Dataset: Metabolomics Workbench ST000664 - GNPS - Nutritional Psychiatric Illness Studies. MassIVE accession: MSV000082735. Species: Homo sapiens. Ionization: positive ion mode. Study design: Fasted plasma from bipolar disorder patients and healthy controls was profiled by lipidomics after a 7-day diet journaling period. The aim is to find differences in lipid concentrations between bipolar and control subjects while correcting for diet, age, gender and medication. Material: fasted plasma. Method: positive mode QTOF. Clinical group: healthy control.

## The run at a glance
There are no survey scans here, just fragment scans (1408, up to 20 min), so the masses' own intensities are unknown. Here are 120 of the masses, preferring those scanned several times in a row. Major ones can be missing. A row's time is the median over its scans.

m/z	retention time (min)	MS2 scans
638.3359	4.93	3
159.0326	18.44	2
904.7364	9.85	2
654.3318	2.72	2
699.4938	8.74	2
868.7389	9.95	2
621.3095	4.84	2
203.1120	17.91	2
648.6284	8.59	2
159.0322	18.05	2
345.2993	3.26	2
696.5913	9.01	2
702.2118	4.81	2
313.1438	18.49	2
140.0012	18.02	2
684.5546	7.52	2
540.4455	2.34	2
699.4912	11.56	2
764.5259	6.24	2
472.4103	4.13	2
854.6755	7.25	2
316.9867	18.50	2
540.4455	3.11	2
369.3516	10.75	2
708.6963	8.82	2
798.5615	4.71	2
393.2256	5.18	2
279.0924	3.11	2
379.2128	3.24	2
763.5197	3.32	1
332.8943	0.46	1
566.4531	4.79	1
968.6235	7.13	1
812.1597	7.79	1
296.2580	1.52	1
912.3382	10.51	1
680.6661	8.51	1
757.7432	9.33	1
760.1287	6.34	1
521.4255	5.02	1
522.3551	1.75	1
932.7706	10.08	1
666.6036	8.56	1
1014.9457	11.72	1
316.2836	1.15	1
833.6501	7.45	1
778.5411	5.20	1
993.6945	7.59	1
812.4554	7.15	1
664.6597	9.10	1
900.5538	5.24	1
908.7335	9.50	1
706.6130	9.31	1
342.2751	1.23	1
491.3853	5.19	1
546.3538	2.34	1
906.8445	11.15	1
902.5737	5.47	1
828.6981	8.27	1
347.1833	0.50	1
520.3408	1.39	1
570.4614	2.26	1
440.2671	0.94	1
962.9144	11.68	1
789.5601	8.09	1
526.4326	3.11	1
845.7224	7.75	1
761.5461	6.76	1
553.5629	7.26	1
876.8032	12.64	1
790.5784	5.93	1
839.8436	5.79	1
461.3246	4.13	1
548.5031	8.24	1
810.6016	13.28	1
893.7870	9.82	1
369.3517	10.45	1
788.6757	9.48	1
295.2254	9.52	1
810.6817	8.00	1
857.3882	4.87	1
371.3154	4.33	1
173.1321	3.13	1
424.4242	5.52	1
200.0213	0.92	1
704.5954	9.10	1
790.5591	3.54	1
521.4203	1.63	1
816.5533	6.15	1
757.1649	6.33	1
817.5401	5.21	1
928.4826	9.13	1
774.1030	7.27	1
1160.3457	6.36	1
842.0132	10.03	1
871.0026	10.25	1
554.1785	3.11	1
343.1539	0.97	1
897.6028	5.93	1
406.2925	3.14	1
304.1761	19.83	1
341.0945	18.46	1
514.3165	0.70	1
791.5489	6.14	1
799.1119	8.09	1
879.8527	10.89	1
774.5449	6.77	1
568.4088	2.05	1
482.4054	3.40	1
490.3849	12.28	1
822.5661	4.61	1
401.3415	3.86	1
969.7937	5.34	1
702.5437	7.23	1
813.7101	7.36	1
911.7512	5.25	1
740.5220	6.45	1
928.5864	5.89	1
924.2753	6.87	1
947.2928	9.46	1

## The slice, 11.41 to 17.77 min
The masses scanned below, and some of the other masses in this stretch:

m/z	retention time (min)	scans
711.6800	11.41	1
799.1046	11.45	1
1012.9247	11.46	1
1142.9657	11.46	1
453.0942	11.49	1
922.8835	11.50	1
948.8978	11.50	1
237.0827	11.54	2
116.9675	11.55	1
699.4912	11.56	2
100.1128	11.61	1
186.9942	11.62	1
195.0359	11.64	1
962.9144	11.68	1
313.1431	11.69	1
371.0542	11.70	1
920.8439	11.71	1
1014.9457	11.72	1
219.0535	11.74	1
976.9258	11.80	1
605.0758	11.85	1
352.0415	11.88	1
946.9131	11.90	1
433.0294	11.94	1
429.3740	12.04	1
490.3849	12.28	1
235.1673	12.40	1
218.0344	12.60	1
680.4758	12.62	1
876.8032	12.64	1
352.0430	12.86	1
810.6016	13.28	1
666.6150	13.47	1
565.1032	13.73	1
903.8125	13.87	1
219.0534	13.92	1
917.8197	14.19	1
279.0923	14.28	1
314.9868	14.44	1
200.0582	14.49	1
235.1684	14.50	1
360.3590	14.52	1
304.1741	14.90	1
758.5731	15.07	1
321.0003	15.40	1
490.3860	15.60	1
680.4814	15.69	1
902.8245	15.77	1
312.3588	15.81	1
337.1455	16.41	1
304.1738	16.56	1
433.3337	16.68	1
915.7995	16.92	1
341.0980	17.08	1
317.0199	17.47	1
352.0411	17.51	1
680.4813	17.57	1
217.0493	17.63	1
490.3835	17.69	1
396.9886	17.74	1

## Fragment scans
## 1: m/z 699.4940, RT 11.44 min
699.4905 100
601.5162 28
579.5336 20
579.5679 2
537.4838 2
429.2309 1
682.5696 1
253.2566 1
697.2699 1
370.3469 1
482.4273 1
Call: Likely formula C37H73O8P ([M+Na]+, ion C37H73NaO8P+).
Fragment ions: 537.4838 C32H66NaO4+; 579.5336 C35H72NaO4+; 601.5162 C37H70NaO4+; 699.4905 C37H73NaO8P+ (precursor)

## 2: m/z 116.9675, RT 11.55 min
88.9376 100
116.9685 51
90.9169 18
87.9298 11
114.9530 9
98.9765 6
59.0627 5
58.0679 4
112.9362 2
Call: Likely inorganic or metal-containing ion.

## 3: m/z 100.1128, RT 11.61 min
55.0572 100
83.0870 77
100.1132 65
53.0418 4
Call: The ion is C6H14N+.

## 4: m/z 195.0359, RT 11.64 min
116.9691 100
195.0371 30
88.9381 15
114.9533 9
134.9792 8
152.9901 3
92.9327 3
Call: Likely inorganic or metal-containing ion.

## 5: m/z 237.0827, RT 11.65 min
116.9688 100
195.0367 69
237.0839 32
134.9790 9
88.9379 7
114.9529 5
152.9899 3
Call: Likely inorganic or metal-containing ion.

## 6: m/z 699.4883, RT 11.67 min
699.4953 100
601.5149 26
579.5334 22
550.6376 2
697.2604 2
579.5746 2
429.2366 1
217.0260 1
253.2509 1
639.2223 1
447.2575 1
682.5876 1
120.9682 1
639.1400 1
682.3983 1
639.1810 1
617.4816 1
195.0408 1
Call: Likely formula C37H73O8P ([M+Na]+, ion C37H73NaO8P+).
Fragment ions: 429.2366 C20H39NaO6P+; 579.5334 C35H72NaO4+; 601.5149 C37H70NaO4+; 699.4953 C37H73NaO8P+ (precursor)

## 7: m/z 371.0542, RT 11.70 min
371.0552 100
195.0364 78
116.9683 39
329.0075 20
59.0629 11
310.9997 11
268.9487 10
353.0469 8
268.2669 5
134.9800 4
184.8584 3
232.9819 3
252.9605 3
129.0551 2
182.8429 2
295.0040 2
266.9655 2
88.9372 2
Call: Likely metal adduct ion.

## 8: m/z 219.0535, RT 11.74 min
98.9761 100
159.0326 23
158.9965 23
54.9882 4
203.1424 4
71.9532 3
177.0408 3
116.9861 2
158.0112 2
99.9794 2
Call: Likely metal adduct ion.

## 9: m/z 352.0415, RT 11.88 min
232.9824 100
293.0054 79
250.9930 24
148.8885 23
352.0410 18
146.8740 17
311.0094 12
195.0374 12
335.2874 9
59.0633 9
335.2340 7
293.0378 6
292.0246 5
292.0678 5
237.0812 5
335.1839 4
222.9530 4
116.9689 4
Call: No confident formula. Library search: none.

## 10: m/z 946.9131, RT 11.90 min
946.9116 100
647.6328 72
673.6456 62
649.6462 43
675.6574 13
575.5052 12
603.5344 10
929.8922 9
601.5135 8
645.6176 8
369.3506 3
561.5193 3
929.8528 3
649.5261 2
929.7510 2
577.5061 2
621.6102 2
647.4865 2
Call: Best ion formula, uncertain: C61H120NO5+. This ion alone may not settle the call.

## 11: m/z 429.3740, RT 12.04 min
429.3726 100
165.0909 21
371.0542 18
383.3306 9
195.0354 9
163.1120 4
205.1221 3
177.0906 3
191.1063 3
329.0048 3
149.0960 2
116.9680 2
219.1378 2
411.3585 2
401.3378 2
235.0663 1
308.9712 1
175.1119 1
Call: Likely formula C29H48O2 ([M+H]+, ion C29H49O2+).
Possible structures for C29H48O2 [M+H]+ (probability): Cc1c(C)c2c(c(C)c1O)CCC(C)(C=CCC(C)CCCC(C)CCCC(C)C)O2 25%; C=C(C)C(CCC(C)CCCC(C)C)CCC1(C)CCc2c(C)c(O)c(C)c(C)c2O1 3%; something else 72%
Fragment ions: 149.0960 C10H13O+; 163.1120 C11H15O+; 165.0909 C10H13O2+; 175.1119 C12H15O+; 177.0906 C11H13O2+; 191.1063 C12H15O2+; 205.1221 C13H17O2+; 219.1378 C14H19O2+; 383.3306 C27H43O+; 429.3726 C29H49O2+ (precursor)

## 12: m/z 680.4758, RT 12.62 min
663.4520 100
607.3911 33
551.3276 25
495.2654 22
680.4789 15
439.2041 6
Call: [M+NH4]+ of C42H63O4P; probably Tris(2,4-di-tert-butylphenyl)phosphate, CC(C)(C)c1ccc(OP(=O)(Oc2ccc(C(C)(C)C)cc2C(C)(C)C)Oc2ccc(C(C)(C)C)cc2C(C)(C)C)c(C(C)(C)C)c1 or a near isomer.
Possible structures for C42H63O4P [M+NH4]+ (probability): Tris(2,4-di-tert-butylphenyl)phosphate, CC(C)(C)c1ccc(OP(=O)(Oc2ccc(C(C)(C)C)cc2C(C)(C)C)Oc2ccc(C(C)(C)C)cc2C(C)(C)C)c(C(C)(C)C)c1 36%; tris(3,5-ditert-butylphenyl) phosphate, CC(C)(C)c1cc(OP(=O)(Oc2cc(C(C)(C)C)cc(C(C)(C)C)c2)Oc2cc(C(C)(C)C)cc(C(C)(C)C)c2)cc(C(C)(C)C)c1 4%; something else 60%
Fragment ions: 439.2041 C26H32O4P+; 495.2654 C30H40O4P+; 551.3276 C34H48O4P+; 607.3911 C38H56O4P+; 663.4520 C42H64O4P+; 680.4789 C42H67NO4P+ (precursor)

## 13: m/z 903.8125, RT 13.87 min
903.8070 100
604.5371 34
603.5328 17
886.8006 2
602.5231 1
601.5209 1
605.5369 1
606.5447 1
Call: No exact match. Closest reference: TG 52:3 ([M+NH4]+ 874.7858), shifted by +29.0265 (+CH3N). 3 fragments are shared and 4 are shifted. So [M+NH4]+ of C56H103NO6. The scaffold is a hypothesis.

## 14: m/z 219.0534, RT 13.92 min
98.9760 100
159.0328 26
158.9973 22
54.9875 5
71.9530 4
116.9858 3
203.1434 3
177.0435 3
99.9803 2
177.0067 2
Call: Likely metal adduct ion.

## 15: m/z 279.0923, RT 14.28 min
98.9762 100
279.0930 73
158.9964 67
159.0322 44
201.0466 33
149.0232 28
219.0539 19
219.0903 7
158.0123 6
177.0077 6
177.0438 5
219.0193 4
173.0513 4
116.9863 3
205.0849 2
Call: The ion is C18H16OP+. Some main peaks are unassigned, so the spectrum may be mixed.

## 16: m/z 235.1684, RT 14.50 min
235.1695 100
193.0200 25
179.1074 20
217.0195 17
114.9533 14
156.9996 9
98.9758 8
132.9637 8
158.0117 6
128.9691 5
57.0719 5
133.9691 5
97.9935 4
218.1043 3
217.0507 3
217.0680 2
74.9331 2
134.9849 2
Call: Best ion formula, uncertain: C15H23O2+. The call may need more than this one scan.

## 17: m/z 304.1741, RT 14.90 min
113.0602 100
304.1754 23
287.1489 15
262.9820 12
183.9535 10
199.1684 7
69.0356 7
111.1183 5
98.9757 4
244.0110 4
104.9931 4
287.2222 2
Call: Losses from the precursor: NH3 to 287.1489. Low-mass fragments fit 113.0602 C6H9O2+. Formula candidates: C14H26NO6+, score 0.34. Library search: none.

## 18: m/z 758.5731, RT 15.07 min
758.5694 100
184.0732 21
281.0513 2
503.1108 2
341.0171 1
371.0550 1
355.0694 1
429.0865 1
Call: PC 34:2, C42H80NO8P, [M+H]+; phosphatidylcholine by its class-specific fragments. Only the total of carbons and double bonds is known.
Fragment ions: 184.0732 C5H15NO4P+; 758.5694 C42H81NO8P+ (precursor)

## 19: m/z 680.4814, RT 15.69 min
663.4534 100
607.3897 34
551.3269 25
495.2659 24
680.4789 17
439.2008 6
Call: [M+NH4]+ of C42H63O4P; probably Tris(2,4-di-tert-butylphenyl)phosphate, CC(C)(C)c1ccc(OP(=O)(Oc2ccc(C(C)(C)C)cc2C(C)(C)C)Oc2ccc(C(C)(C)C)cc2C(C)(C)C)c(C(C)(C)C)c1 or a near isomer. Class: Organic phosphoric acids and derivatives.
Possible structures for C42H63O4P [M+NH4]+ (probability): Tris(2,4-di-tert-butylphenyl)phosphate, CC(C)(C)c1ccc(OP(=O)(Oc2ccc(C(C)(C)C)cc2C(C)(C)C)Oc2ccc(C(C)(C)C)cc2C(C)(C)C)c(C(C)(C)C)c1 36%; tris(3,5-ditert-butylphenyl) phosphate, CC(C)(C)c1cc(OP(=O)(Oc2cc(C(C)(C)C)cc(C(C)(C)C)c2)Oc2cc(C(C)(C)C)cc(C(C)(C)C)c2)cc(C(C)(C)C)c1 4%; something else 60%
Fragment ions: 495.2659 C30H40O4P+; 551.3269 C34H48O4P+; 607.3897 C38H56O4P+; 663.4534 C42H64O4P+; 680.4789 C42H67NO4P+ (precursor)

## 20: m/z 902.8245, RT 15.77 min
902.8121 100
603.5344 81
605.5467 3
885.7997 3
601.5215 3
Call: Likely formula C57H104O6 ([M+NH4]+, ion C57H108NO6+). Class: Glycerolipids.
Fragment ions: 603.5344 C39H71O4+; 902.8121 C57H108NO6+ (precursor)

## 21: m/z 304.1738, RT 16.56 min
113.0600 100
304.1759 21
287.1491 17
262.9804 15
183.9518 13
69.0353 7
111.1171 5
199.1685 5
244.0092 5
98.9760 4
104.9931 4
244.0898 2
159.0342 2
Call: Losses from the precursor: NH3 to 287.1491. Low-mass fragments fit 113.0600 C6H9O2+. Formula candidates: C14H26NO6+, score 0.48. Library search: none.

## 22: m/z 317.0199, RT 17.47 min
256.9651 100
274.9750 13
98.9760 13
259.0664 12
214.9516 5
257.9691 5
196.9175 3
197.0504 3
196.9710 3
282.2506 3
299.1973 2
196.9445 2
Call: Likely inorganic or metal-containing ion.

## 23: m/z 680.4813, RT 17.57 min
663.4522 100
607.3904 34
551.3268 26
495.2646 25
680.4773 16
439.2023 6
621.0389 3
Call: [M+NH4]+ of C42H63O4P; probably Tris(2,4-di-tert-butylphenyl)phosphate, CC(C)(C)c1ccc(OP(=O)(Oc2ccc(C(C)(C)C)cc2C(C)(C)C)Oc2ccc(C(C)(C)C)cc2C(C)(C)C)c(C(C)(C)C)c1 or a near isomer.
Possible structures for C42H63O4P [M+NH4]+ (probability): Tris(2,4-di-tert-butylphenyl)phosphate, CC(C)(C)c1ccc(OP(=O)(Oc2ccc(C(C)(C)C)cc2C(C)(C)C)Oc2ccc(C(C)(C)C)cc2C(C)(C)C)c(C(C)(C)C)c1 36%; tris(3,5-ditert-butylphenyl) phosphate, CC(C)(C)c1cc(OP(=O)(Oc2cc(C(C)(C)C)cc(C(C)(C)C)c2)Oc2cc(C(C)(C)C)cc(C(C)(C)C)c2)cc(C(C)(C)C)c1 4%; something else 60%
Fragment ions: 439.2023 C26H32O4P+; 495.2646 C30H40O4P+; 551.3268 C34H48O4P+; 607.3904 C38H56O4P+; 663.4522 C42H64O4P+; 680.4773 C42H67NO4P+ (precursor)

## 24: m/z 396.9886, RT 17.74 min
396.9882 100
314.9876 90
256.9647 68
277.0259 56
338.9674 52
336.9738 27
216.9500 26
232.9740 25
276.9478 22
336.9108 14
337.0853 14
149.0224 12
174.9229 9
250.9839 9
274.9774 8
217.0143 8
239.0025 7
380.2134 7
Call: Likely inorganic or metal-containing ion.

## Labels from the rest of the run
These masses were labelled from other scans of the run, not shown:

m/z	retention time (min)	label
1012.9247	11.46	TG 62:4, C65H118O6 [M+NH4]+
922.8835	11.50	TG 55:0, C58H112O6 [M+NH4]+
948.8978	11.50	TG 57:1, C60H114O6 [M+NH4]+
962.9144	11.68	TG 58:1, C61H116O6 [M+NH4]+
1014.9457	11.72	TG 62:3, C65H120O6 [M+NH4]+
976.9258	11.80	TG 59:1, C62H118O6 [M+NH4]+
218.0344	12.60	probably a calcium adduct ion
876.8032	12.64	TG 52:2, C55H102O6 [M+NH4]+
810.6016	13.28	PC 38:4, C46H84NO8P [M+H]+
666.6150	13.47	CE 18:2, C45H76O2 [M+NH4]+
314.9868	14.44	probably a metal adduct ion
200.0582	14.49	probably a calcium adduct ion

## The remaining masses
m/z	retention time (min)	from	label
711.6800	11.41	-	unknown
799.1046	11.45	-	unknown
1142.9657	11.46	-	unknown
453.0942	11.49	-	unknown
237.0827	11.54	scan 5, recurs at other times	probably an inorganic or metal-containing ion (perhaps background, or a peak's tail)
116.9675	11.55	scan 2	probably an inorganic or metal-containing ion
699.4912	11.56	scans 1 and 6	probably C37H73O8P [M+Na]+
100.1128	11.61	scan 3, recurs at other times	probably C6H14N+ (perhaps background, or a peak's tail)
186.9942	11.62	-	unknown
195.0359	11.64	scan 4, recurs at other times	probably an inorganic or metal-containing ion (perhaps background, or a peak's tail)
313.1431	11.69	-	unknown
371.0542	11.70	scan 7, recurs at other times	probably a metal adduct ion (perhaps background, or a peak's tail)
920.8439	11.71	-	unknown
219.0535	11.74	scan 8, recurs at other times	probably a metal adduct ion (perhaps background, or a peak's tail)
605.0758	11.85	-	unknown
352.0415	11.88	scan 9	unknown
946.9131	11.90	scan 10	tentatively C61H120NO5+
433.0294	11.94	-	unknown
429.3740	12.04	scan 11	probably C29H48O2 [M+H]+
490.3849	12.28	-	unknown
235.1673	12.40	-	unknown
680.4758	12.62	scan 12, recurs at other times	likely Tris(2,4-di-tert-butylphenyl)phosphate or an isomer, C42H63O4P [M+NH4]+, usually a lab contaminant (perhaps background, or a peak's tail)
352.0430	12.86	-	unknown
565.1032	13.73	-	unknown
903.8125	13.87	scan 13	probably C56H103NO6 [M+NH4]+
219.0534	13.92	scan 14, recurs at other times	probably a metal adduct ion (perhaps background, or a peak's tail)
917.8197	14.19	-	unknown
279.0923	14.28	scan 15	probably C18H16OP+ (the spectrum may be mixed)
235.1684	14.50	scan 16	tentatively C15H23O2+
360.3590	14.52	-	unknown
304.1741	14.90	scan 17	unknown
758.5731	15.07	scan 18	PC 34:2, C42H80NO8P [M+H]+
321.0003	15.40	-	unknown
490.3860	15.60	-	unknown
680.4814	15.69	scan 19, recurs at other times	likely Tris(2,4-di-tert-butylphenyl)phosphate or an isomer, C42H63O4P [M+NH4]+, usually a lab contaminant (perhaps background, or a peak's tail)
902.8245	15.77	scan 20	probably C57H104O6 [M+NH4]+
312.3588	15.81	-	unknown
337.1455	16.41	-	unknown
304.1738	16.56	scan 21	unknown
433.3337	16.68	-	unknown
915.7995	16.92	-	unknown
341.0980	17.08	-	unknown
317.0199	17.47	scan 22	probably an inorganic or metal-containing ion
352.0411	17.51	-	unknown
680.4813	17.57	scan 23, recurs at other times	likely Tris(2,4-di-tert-butylphenyl)phosphate or an isomer, C42H63O4P [M+NH4]+, usually a lab contaminant (perhaps background, or a peak's tail)
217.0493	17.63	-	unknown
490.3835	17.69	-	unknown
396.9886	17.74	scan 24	probably an inorganic or metal-containing ion